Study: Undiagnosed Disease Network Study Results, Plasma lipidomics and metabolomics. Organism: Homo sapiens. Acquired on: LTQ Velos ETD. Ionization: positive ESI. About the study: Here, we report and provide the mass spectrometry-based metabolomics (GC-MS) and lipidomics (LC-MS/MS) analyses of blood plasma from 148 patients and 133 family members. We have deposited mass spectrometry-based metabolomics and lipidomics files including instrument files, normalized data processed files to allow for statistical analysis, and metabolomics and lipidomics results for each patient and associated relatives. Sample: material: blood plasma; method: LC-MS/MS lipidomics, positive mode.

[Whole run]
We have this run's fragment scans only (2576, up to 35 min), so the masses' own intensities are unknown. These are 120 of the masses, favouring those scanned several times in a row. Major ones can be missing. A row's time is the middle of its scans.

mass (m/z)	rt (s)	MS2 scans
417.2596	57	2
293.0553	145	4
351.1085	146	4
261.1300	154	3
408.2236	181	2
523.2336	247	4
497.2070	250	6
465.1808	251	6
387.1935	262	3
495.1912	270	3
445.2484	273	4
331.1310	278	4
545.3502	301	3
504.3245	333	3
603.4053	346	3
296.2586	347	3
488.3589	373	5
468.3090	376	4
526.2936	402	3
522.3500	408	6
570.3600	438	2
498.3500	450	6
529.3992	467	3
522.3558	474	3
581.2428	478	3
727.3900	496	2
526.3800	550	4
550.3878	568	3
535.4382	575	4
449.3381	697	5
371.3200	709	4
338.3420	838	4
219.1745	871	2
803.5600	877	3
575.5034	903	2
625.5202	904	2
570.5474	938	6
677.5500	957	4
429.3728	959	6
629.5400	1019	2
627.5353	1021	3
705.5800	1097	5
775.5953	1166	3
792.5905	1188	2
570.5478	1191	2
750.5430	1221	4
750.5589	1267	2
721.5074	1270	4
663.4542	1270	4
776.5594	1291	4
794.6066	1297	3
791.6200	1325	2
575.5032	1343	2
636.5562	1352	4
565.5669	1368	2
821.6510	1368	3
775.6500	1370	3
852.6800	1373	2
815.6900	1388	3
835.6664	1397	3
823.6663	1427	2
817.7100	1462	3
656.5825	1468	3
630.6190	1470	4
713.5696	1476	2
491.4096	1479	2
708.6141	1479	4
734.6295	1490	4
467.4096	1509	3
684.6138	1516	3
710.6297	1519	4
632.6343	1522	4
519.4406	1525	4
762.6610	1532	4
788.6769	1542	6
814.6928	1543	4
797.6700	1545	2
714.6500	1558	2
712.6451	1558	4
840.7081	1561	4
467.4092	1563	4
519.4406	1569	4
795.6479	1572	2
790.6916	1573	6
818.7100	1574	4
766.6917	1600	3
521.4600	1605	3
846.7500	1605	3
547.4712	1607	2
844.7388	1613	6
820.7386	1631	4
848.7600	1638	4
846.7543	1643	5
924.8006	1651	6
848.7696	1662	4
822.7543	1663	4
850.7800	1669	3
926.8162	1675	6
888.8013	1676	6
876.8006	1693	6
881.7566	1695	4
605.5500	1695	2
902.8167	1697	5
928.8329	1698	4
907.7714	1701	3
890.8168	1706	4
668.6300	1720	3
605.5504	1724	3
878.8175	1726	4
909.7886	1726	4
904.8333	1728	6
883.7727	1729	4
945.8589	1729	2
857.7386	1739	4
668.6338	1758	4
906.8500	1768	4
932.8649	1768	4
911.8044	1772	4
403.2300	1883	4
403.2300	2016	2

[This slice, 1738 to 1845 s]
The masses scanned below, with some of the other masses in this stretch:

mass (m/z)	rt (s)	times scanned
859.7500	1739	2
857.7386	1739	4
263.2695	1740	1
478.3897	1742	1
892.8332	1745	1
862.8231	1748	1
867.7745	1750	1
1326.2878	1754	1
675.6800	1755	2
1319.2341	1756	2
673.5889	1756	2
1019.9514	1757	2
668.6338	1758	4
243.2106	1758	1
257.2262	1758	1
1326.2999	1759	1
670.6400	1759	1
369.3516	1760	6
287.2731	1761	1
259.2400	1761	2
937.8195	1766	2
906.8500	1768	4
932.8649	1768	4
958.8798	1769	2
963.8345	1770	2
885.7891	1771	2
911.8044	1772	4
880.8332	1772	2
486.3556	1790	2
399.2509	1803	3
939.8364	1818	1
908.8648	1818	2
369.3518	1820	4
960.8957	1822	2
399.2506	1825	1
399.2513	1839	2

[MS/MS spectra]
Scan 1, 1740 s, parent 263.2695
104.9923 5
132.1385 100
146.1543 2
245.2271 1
Tentative composition C14H35N2O2+.
Peaks:
  132.1385: C7H18NO+ loss of C7H17NO

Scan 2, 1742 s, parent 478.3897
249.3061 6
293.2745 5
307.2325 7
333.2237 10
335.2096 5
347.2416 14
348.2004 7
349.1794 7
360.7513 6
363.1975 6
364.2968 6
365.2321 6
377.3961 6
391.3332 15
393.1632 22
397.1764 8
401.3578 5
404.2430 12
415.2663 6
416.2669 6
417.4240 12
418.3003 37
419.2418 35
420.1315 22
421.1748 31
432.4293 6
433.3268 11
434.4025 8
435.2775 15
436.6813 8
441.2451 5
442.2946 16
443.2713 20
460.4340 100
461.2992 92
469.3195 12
Tentative composition C29H52NO4+. This scan alone may not settle the call.

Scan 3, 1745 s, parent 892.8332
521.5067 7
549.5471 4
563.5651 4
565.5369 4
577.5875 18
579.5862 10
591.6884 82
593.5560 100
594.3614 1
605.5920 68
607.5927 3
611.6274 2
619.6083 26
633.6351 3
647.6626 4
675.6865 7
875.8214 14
Tentative composition C56H110NO6+.

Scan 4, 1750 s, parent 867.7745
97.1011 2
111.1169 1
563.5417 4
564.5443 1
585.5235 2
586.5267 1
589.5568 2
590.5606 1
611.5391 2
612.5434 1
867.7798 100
Tentative composition C55H104NaO5+.
Peaks:
  867.7798: C55H104NaO5+ (precursor)
  611.5391: C39H72NaO3+
  589.5568: C39H73O3+
  563.5417: C37H71O3+
  111.1169: C8H15+
  97.1011: C7H13+

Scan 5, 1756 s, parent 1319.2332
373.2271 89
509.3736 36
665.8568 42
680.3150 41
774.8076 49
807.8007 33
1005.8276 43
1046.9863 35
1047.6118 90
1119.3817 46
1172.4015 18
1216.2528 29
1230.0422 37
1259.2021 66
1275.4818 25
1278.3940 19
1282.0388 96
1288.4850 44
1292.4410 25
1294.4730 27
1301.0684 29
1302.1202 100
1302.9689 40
Tentative composition C90H160NO4+. This ion alone may not settle the call. Some main peaks are unassigned, so the spectrum may be mixed.

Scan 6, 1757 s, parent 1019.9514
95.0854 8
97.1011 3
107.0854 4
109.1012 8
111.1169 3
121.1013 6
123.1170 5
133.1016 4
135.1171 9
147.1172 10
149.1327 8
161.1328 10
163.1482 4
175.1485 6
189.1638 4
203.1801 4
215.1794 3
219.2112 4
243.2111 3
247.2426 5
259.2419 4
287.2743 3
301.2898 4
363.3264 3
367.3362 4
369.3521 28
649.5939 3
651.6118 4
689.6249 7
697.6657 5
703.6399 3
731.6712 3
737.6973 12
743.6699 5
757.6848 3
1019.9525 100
Tentatively CC(C)CCCC(C)C1CCC2C3CC=C4CC(CCCCCCCCC=CCCCCCCCC(=O)OC5CCC6(C)C(=CCC7C6CCC6(C)C(C(C)CCCC(C)C)CCC76)C5)CCC4(C)C3CCC12C or a related isomer (C72H122O2, [M+H]+). This scan alone may not settle the call.
Peaks:
  1019.9525: C72H123O2+ (precursor)
  757.6848: C53H89O2+
  743.6699: C52H87O2+
  737.6973: C54H89+
  731.6712: C51H87O2+
  703.6399: C49H83O2+
  697.6657: C51H85+
  689.6249: C48H81O2+
  649.5939: C45H77O2+
  369.3521: C27H45+
  367.3362: C27H43+
  363.3264: C24H43O2+
  301.2898: C22H37+
  287.2743: C21H35+
  259.2419: C19H31+
  247.2426: C18H31+
  243.2111: C18H27+
  219.2112: C16H27+
  215.1794: C16H23+
  203.1801: C15H23+
  189.1638: C14H21+
  175.1485: C13H19+
  163.1482: C12H19+
  161.1328: C12H17+
  149.1327: C11H17+
  147.1172: C11H15+
  135.1171: C10H15+
  133.1016: C10H13+
  123.1170: C9H15+
  121.1013: C9H13+
  111.1169: C8H15+
  109.1012: C8H13+
  107.0854: C8H11+
  97.1011: C7H13+
  95.0854: C7H11+

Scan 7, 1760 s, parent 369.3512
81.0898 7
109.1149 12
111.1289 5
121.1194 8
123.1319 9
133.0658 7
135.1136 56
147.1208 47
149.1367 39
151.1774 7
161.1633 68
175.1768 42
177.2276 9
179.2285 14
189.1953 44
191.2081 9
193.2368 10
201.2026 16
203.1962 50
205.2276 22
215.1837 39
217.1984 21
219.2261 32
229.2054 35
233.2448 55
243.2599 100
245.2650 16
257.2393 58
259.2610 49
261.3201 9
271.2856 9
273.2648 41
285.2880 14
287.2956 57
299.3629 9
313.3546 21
Tentative composition C27H45+. This scan alone may not settle the call. Some main peaks are unassigned, so the spectrum may be mixed.

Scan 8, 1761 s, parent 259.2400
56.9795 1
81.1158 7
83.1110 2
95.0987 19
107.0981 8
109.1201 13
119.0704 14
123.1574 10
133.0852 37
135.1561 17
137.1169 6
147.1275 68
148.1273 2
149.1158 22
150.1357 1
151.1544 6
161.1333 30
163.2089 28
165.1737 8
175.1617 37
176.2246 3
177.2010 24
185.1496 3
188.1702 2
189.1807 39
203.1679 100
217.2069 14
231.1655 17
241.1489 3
Unassigned.

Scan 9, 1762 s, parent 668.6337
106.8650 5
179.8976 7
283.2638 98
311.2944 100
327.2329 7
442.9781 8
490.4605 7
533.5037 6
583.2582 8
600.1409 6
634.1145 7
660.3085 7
A weak lead: CE 18:1, C45H78O2, [M+NH4]+.
Peaks:
  490.4605: C32H60NO2+ loss of C13H22
  327.2329: C22H31O2+
  311.2944: C20H39O2+
  283.2638: C18H35O2+

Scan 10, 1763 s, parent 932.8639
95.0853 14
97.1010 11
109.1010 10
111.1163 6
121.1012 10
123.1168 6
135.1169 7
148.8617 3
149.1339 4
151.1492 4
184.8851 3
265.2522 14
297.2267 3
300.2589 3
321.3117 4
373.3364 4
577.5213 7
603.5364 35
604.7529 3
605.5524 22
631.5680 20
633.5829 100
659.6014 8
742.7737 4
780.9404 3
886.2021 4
Level 3: TG 56:2 | C59H110O6 | [M+NH4]+.
Peaks:
  659.6014: C43H79O4+
  633.5829: C41H77O4+
  631.5680: C41H75O4+
  605.5524: C39H73O4+
  603.5364: C39H71O4+
  577.5213: C37H69O4+
  265.2522: C18H33O+
  135.1169: C10H15+
  123.1168: C9H15+
  121.1012: C9H13+
  111.1163: C8H15+
  109.1010: C8H13+
  97.1010: C7H13+
  95.0853: C7H11+

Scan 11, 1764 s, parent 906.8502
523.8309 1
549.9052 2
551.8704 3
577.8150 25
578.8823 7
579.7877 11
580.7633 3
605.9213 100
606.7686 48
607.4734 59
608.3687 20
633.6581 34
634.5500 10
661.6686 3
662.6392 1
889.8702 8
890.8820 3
Tentative composition C57H112NO6+. Some main peaks are unassigned, so the spectrum may be mixed.

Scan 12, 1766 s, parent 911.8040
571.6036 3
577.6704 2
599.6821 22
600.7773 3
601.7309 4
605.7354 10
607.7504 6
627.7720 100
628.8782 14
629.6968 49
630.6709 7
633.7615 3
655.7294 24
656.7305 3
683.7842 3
Composition C57H108NaO6+; not identified further. This scan alone may not settle the call.

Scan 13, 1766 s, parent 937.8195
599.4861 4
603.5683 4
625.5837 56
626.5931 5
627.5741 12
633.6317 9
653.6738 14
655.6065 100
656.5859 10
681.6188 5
Appears at about the same time as scan 10, and the two masses fit one molecule, C59H110O6, as [M+NH4]+ there and [M+Na]+ here. So this ion is probably C59H110NaO6+.

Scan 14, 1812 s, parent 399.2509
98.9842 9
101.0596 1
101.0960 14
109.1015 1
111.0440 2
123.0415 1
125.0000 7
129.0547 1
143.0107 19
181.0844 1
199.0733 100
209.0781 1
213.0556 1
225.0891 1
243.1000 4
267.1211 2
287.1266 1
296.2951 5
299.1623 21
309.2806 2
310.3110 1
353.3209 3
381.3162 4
C18H39O7P, [M+H]+: Tri(butoxyethyl)phosphate or an isomer (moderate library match). CCCCOCCOP(=O)(OCCOCCCC)OCCOCCCC. Class: Organic acids and derivatives > Organic phosphoric acids and derivatives.
Peaks:
  299.1623: C12H28O6P+ loss of C6H12O
  243.1000: C8H20O6P+ loss of C10H20O
  225.0891: C8H18O5P+ loss of C10H22O2
  199.0733: C6H16O5P+
  143.0107: C2H8O5P+
  125.0000: C2H6O4P+
  101.0960: C6H13O+
  98.9842: H4O4P+

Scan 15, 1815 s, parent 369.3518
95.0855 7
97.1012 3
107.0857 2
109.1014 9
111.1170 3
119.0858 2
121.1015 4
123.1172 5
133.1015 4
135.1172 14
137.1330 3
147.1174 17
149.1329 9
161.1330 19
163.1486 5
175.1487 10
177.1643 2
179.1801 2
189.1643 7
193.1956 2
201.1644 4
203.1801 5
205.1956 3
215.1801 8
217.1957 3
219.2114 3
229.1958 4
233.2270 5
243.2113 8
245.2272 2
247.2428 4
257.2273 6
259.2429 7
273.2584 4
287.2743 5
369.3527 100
Composition C27H45+; not identified further.
Peaks:
  369.3527: C27H45+ (precursor)
  287.2743: C21H35+ loss of C6H10
  273.2584: C20H33+ loss of C7H12
  259.2429: C19H31+ loss of C8H14
  257.2273: C19H29+ loss of C8H16
  247.2428: C18H31+ loss of C9H14
  245.2272: C18H29+ loss of C9H16
  243.2113: C18H27+ loss of C9H18
  233.2270: C17H29+ loss of C10H16
  229.1958: C17H25+ loss of C10H20
  219.2114: C16H27+ loss of C11H18
  217.1957: C16H25+ loss of C11H20
  215.1801: C16H23+ loss of C11H22
  205.1956: C15H25+ loss of C12H20
  203.1801: C15H23+ loss of C12H22
  201.1644: C15H21+ loss of C12H24
  193.1956: C14H25+ loss of C13H20
  189.1643: C14H21+ loss of C13H24
  179.1801: C13H23+ loss of C14H22
  177.1643: C13H21+ loss of C14H24
  175.1487: C13H19+ loss of C14H26
  163.1486: C12H19+
  161.1330: C12H17+
  149.1329: C11H17+
  147.1174: C11H15+
  137.1330: C10H17+
  135.1172: C10H15+
  133.1015: C10H13+
  123.1172: C9H15+
  121.1015: C9H13+
  119.0858: C9H11+
  111.1170: C8H15+
  109.1014: C8H13+
  107.0857: C8H11+
  97.1012: C7H13+
  95.0855: C7H11+

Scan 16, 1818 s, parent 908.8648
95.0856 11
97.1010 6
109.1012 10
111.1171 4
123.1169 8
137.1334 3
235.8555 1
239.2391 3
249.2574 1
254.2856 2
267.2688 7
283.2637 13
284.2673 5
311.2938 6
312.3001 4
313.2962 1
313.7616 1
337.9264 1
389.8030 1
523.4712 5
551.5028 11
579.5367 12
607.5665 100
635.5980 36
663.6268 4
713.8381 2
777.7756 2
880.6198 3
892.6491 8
Level 3: TG 54:0 | C57H110O6 | [M+NH4]+.
Peaks:
  663.6268: C43H83O4+
  635.5980: C41H79O4+
  607.5665: C39H75O4+
  579.5367: C37H71O4+
  551.5028: C35H67O4+
  523.4712: C33H63O4+
  311.2938: C20H39O2+
  283.2637: C18H35O2+
  267.2688: C18H35O+
  123.1169: C9H15+
  109.1012: C8H13+
  97.1010: C7H13+
  95.0856: C7H11+

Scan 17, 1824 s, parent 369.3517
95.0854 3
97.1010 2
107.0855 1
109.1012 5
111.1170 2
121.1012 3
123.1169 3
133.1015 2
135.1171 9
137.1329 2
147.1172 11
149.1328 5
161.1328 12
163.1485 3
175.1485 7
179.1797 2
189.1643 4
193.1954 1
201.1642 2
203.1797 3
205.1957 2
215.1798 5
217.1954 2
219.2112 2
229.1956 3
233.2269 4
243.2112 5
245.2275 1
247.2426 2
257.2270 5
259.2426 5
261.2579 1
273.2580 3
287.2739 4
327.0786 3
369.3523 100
Composition C27H45+; not identified further.
Peaks:
  369.3523: C27H45+ (precursor)
  287.2739: C21H35+ loss of C6H10
  273.2580: C20H33+ loss of C7H12
  261.2579: C19H33+ loss of C8H12
  259.2426: C19H31+ loss of C8H14
  257.2270: C19H29+ loss of C8H16
  247.2426: C18H31+ loss of C9H14
  245.2275: C18H29+ loss of C9H16
  243.2112: C18H27+ loss of C9H18
  233.2269: C17H29+ loss of C10H16
  229.1956: C17H25+ loss of C10H20
  219.2112: C16H27+ loss of C11H18
  217.1954: C16H25+ loss of C11H20
  215.1798: C16H23+ loss of C11H22
  205.1957: C15H25+ loss of C12H20
  203.1797: C15H23+ loss of C12H22
  201.1642: C15H21+ loss of C12H24
  193.1954: C14H25+ loss of C13H20
  189.1643: C14H21+ loss of C13H24
  179.1797: C13H23+ loss of C14H22
  175.1485: C13H19+ loss of C14H26
  163.1485: C12H19+
  161.1328: C12H17+
  149.1328: C11H17+
  147.1172: C11H15+
  137.1329: C10H17+
  135.1171: C10H15+
  133.1015: C10H13+
  123.1169: C9H15+
  121.1012: C9H13+
  111.1170: C8H15+
  109.1012: C8H13+
  107.0855: C8H11+
  97.1010: C7H13+
  95.0854: C7H11+

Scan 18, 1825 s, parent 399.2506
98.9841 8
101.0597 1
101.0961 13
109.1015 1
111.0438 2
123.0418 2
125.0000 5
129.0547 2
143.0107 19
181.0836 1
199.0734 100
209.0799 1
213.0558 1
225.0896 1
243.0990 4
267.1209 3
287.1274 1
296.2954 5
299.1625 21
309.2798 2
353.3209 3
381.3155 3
Formula C18H39O7P, ion [M+H]+. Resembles Tri(butoxyethyl)phosphate (CCCCOCCOP(=O)(OCCOCCCC)OCCOCCCC) but not peak for peak; possibly an isomer.
Peaks:
  299.1625: C12H28O6P+ loss of C6H12O
  243.0990: C8H20O6P+ loss of C10H20O
  225.0896: C8H18O5P+ loss of C10H22O2
  199.0734: C6H16O5P+
  143.0107: C2H8O5P+
  125.0000: C2H6O4P+
  101.0961: C6H13O+
  98.9841: H4O4P+

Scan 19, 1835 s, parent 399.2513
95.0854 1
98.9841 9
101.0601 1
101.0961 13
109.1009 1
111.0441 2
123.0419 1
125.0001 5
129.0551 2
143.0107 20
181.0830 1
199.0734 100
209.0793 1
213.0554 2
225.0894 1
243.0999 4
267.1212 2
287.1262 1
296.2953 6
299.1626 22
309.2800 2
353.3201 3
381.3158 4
C18H39O7P, [M+H]+: Tri(butoxyethyl)phosphate or an isomer (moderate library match). CCCCOCCOP(=O)(OCCOCCCC)OCCOCCCC.
Peaks:
  299.1626: C12H28O6P+ loss of C6H12O
  243.0999: C8H20O6P+ loss of C10H20O
  225.0894: C8H18O5P+ loss of C10H22O2
  199.0734: C6H16O5P+
  143.0107: C2H8O5P+
  125.0001: C2H6O4P+
  101.0961: C6H13O+
  98.9841: H4O4P+

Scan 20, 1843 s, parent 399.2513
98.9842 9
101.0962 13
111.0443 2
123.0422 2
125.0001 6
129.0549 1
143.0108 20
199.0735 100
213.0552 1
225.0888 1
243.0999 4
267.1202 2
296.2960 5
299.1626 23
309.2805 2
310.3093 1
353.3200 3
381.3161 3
C18H39O7P, [M+H]+: Tri(butoxyethyl)phosphate or an isomer (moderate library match). C(COP(=O)(OCCOCCCC)OCCOCCCC)OCCCC. (Organic acids and derivatives > Organic phosphoric acids and derivatives).
Peaks:
  299.1626: C12H28O6P+ loss of C6H12O
  243.0999: C8H20O6P+ loss of C10H20O
  225.0888: C8H18O5P+ loss of C10H22O2
  199.0735: C6H16O5P+
  143.0108: C2H8O5P+
  125.0001: C2H6O4P+
  101.0962: C6H13O+
  98.9842: H4O4P+

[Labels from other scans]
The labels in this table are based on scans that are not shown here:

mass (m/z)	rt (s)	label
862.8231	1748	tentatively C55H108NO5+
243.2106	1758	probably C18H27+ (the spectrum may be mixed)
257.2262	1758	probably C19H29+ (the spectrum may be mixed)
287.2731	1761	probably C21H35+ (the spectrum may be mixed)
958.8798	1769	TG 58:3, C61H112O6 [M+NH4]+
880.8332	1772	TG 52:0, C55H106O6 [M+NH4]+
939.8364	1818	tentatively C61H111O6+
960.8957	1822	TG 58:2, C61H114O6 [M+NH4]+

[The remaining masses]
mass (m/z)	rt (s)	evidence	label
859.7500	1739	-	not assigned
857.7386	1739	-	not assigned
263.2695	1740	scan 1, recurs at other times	tentatively C14H35N2O2+ (perhaps background, or a peak's tail)
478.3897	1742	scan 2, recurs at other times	tentatively C29H52NO4+ (perhaps background, or a peak's tail)
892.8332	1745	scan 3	tentatively C56H110NO6+
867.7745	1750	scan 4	tentatively C55H104NaO5+
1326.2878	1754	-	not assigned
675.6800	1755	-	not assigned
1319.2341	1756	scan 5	tentatively C90H160NO4+ (the spectrum may be mixed)
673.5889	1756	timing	probably [M+Na]+ of the molecule that gives 668.6338 (tentatively CE 18:1)
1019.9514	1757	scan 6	tentatively CC(C)CCCC(C)C1CCC2C3CC=C4CC(CCCCCCCCC=CCCCCCCCC(=O)OC5CCC6(C)C(=CCC7C6CCC6(C)C(C(C)CCCC(C)C)CCC76)C5)CCC4(C)C3CCC12C or an isomer, C72H122O2 [M+H]+
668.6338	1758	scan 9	tentatively CE 18:1, C45H78O2 [M+NH4]+
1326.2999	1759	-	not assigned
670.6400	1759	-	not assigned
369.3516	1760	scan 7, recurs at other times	tentatively C27H45+ (the spectrum may be mixed) (perhaps background, or a peak's tail)
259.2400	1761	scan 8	not assigned
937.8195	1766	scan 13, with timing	probably [M+Na]+ of the molecule that gives 932.8649 (TG 56:2)
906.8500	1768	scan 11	tentatively C57H112NO6+ (the spectrum may be mixed)
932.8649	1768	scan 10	TG 56:2, C59H110O6 [M+NH4]+
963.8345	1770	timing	probably [M+Na]+ of the molecule that gives 958.8798 (TG 58:3)
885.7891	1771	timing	probably [M+Na]+ of the molecule that gives 880.8332 (TG 52:0)
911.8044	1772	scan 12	probably C57H108NaO6+
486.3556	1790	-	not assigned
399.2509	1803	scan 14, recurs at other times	tentatively Tri(butoxyethyl)phosphate or an isomer, C18H39O7P [M+H]+, usually a lab contaminant (perhaps background, or a peak's tail)
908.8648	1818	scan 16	TG 54:0, C57H110O6 [M+NH4]+
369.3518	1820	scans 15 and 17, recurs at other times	C27H45+ (perhaps background, or a peak's tail)
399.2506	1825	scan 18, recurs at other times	tentatively Tri(butoxyethyl)phosphate or an isomer, C18H39O7P [M+H]+, usually a lab contaminant (perhaps background, or a peak's tail)
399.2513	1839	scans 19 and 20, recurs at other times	tentatively Tri(butoxyethyl)phosphate or an isomer, C18H39O7P [M+H]+, usually a lab contaminant (perhaps background, or a peak's tail)

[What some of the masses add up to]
- At 1758 s, 2 masses probably come from one molecule, tentatively CE 18:1 (C45H78O2): 668.6338 [M+NH4]+ and 673.5889 [M+Na]+.
- At 1768 s, 2 masses probably come from one molecule, TG 56:2 (C59H110O6): 932.8649 [M+NH4]+ and 937.8195 [M+Na]+.
- At 1769 s, 2 masses probably come from one molecule, TG 58:3 (C61H112O6): 958.8798 [M+NH4]+ and 963.8345 [M+Na]+.
- At 1772 s, 2 masses probably come from one molecule, TG 52:0 (C55H106O6): 880.8332 [M+NH4]+ and 885.7891 [M+Na]+.